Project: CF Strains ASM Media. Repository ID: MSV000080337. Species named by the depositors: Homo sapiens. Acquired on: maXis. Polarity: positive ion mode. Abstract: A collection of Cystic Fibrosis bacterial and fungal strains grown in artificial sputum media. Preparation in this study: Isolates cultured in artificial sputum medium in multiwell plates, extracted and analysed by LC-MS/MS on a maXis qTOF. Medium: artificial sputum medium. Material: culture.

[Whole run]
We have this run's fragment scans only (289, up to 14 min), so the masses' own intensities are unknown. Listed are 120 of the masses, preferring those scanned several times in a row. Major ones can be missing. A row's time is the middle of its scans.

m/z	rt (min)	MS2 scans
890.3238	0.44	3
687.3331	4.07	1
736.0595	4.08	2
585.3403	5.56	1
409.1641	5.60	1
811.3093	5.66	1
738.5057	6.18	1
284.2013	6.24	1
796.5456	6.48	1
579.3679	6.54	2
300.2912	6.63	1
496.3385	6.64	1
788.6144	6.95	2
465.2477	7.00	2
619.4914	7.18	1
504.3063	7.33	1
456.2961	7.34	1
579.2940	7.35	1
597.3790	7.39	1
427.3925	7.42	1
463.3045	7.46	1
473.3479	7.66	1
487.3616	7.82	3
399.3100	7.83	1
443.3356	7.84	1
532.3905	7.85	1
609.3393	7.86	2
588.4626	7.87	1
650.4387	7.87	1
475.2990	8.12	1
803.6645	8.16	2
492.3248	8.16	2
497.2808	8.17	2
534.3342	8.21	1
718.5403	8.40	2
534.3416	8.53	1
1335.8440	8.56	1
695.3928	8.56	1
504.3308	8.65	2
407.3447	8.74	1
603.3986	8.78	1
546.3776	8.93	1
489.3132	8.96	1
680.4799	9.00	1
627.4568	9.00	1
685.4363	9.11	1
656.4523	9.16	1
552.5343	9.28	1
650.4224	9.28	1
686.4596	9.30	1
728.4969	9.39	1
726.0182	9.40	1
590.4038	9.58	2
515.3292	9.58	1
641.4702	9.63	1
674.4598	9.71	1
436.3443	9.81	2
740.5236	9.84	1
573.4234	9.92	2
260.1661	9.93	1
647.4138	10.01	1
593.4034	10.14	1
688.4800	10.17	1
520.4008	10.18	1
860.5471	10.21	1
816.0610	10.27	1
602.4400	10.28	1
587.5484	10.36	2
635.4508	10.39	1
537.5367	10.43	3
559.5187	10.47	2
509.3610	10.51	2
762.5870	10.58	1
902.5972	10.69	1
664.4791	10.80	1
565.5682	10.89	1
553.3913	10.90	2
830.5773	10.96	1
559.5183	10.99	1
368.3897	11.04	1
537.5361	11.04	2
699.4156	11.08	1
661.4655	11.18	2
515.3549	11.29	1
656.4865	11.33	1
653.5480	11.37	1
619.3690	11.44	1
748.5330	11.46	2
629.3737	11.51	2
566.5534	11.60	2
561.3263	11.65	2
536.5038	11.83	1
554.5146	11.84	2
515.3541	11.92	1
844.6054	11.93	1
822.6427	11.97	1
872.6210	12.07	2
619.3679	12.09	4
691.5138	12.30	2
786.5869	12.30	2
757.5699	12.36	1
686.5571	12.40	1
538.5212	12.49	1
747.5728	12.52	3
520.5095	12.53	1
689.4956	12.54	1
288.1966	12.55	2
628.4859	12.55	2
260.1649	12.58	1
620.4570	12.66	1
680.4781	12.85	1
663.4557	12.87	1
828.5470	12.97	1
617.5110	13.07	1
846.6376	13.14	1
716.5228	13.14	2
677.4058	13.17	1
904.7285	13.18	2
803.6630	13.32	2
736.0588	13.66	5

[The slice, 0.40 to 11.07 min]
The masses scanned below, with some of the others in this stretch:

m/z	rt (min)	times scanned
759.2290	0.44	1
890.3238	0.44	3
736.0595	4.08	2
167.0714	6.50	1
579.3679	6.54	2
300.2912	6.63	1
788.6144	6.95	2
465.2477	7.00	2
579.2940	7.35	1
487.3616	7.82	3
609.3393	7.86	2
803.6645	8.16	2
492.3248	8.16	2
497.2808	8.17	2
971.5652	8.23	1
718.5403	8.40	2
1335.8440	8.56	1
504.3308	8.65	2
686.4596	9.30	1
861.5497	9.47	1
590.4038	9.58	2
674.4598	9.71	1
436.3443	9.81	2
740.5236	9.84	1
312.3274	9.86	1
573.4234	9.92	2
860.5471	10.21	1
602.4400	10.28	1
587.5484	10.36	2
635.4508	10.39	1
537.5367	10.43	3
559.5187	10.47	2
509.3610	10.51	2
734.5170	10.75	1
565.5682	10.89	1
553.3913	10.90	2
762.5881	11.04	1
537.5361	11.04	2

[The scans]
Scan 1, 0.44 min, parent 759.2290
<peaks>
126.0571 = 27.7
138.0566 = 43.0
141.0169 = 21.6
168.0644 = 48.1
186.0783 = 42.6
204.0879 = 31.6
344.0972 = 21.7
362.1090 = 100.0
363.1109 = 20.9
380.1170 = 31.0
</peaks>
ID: Composition C28H43N2O22+; not identified further. Estimated probability 0.96. Class: Organooxygen compounds.
Fragment ions:
m/z 380.1170 C14H22NO11+
m/z 362.1090 C14H20NO10+
m/z 344.0972 C14H18NO9+
m/z 204.0879 C8H14NO5+
m/z 168.0644 C8H10NO3+

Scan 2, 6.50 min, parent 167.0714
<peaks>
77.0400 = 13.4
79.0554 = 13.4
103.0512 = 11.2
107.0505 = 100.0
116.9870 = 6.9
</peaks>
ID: Likely formula C9H10O3 ([M+H]+, ion C9H11O3+). Estimated probability 0.95.
Candidates for C9H10O3 [M+H]+, with the chance of each:
3-phenyllactic acid, O=C(O)C(O)Cc1ccccc1, p=9%
(benzyloxy)acetic acid, O=C(O)COCc1ccccc1, p=3%
something else, p=88%
Fragment ions:
m/z 107.0505 C7H7O+ (loss of C2H4O2)
m/z 79.0554 C6H7+ (loss of C3H4O3)
m/z 77.0400 C6H5+ (loss of C3H6O3)

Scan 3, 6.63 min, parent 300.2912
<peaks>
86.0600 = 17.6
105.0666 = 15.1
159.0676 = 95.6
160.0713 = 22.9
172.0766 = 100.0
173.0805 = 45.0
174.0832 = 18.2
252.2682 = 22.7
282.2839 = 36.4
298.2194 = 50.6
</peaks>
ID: Best ion formula, uncertain: C18H38NO2+. A better scan would help confirm this. Some main peaks are unassigned, so the spectrum may be mixed.

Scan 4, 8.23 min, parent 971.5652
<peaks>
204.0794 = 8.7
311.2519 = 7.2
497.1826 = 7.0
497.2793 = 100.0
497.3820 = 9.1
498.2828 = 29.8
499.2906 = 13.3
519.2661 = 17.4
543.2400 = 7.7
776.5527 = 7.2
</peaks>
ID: Best ion formula, uncertain: C56H86NaO8P2+. This ion alone may not settle the call. Estimated probability 0.67.

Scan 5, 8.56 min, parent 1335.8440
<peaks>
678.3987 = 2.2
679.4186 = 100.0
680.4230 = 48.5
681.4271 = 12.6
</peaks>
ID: Best ion formula, uncertain: C78H120NaO16+. This ion alone may not settle the call. Some main peaks are unassigned, so the spectrum may be mixed.

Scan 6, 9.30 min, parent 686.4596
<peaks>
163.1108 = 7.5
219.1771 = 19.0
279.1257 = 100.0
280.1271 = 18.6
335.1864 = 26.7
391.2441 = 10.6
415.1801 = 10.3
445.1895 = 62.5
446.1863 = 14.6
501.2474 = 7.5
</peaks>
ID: Composition C40H64NO8+; not identified further. Estimated probability 0.95. Class: Benzene and substituted derivatives.
Fragment ions:
m/z 501.2474 C28H37O8+
m/z 445.1895 C24H29O8+
m/z 335.1864 C19H27O5+
m/z 163.1108 C11H15O+

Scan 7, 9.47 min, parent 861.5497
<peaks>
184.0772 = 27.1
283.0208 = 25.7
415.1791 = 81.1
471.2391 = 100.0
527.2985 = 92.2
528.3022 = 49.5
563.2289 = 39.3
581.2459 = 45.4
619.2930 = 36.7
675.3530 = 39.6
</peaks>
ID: Unknown.

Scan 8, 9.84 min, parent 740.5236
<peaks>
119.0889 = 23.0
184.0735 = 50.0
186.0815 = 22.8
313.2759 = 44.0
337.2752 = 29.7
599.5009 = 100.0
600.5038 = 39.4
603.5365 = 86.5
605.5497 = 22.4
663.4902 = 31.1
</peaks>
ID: Composition C41H75NO8P+; not identified further. Estimated probability 0.97.
Fragment ions:
m/z 605.5497 C39H73O4+
m/z 603.5365 C39H71O4+
m/z 599.5009 C39H67O4+
m/z 337.2752 C21H37O3+
m/z 184.0735 C5H15NO4P+

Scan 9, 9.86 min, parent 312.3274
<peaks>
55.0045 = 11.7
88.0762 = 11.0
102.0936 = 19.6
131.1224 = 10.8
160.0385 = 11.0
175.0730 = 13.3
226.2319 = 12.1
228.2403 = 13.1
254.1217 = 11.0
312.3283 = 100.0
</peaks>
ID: Best ion formula, uncertain: C20H42NO+. A better scan would help confirm this.

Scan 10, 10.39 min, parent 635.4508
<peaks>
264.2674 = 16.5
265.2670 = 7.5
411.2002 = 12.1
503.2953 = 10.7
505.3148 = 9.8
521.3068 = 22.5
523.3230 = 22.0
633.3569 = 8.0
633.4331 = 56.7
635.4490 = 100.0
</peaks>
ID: No confident match or formula.

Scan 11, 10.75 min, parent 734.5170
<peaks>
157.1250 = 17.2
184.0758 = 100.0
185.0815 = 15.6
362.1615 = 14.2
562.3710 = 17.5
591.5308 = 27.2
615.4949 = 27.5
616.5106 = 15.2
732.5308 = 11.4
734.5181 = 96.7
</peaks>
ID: Tentatively the lipid PC O-34:7 (C42H72NO7P, [M+H]+). A better scan would help confirm this. Estimated probability 0.64.
Fragment ions:
m/z 734.5181 C42H73NO7P+ (precursor)
m/z 184.0758 C12H10NO+

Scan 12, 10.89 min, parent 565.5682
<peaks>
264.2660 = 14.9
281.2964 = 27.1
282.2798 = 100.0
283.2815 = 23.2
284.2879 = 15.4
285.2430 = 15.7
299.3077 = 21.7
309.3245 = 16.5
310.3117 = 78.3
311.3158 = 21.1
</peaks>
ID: Best ion formula, uncertain: C36H73N2O2+. Estimated probability 0.57.
Candidates for C36H72N2O2 [M+H]+, with the chance of each:
N-[2-(hexadecanoylamino)ethyl]octadecanamide, CCCCCCCCCCCCCCCCCC(=O)NCCNC(=O)CCCCCCCCCCCCCCC, p=32%
N-[4-(hexadecanoylamino)butyl]hexadecanamide, CCCCCCCCCCCCCCCC(=O)NCCCCNC(=O)CCCCCCCCCCCCCCC, p=6%
something else, p=62%
Fragment ions:
m/z 310.3117 C20H40NO+
m/z 309.3245 C20H41N2+
m/z 299.3077 C18H39N2O+
m/z 282.2798 C18H36NO+
m/z 281.2964 C18H37N2+

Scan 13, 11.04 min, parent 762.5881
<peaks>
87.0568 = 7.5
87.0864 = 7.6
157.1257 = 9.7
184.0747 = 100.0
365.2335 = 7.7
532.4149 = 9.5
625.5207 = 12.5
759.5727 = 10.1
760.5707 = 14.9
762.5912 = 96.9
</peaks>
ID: No annotation.

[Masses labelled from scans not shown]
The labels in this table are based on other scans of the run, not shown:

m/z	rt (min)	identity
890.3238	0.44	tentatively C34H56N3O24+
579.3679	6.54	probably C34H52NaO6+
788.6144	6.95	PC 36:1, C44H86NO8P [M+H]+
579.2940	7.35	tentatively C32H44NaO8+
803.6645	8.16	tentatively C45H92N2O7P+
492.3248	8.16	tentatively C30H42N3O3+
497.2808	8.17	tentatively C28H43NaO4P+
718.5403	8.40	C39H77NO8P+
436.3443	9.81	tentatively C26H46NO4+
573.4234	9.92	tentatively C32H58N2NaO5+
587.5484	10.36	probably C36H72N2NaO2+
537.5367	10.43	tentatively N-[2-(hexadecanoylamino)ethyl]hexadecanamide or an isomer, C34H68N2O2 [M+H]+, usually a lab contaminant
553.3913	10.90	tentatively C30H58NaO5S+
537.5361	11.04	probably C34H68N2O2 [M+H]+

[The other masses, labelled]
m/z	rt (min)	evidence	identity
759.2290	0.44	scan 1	C28H43N2O22+
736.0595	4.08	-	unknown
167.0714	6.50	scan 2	probably C9H10O3 [M+H]+
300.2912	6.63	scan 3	tentatively C18H38NO2+ (the spectrum may be mixed)
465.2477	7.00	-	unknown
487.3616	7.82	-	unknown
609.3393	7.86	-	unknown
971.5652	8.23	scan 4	tentatively C56H86NaO8P2+
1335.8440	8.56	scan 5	tentatively C78H120NaO16+ (the spectrum may be mixed)
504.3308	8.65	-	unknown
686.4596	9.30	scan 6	C40H64NO8+
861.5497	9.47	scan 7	unknown
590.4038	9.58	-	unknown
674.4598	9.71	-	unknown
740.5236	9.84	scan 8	C41H75NO8P+
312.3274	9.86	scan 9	tentatively C20H42NO+
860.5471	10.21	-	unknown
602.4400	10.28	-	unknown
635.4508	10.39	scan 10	unknown
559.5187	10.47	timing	probably [M+Na]+ of the molecule that gives 537.5367 (tentatively N-[2-(hexadecanoylamino)ethyl]hexadecanamide or an isomer), usually a lab contaminant
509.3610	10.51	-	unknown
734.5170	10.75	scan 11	tentatively PC O-34:7, C42H72NO7P [M+H]+
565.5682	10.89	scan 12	tentatively C36H73N2O2+
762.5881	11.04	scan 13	unknown

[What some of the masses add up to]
- At 10.43 min, 2 masses probably come from one molecule, tentatively N-[2-(hexadecanoylamino)ethyl]hexadecanamide or an isomer (C34H68N2O2), usually a lab contaminant: 537.5367 [M+H]+ and 559.5187 [M+Na]+.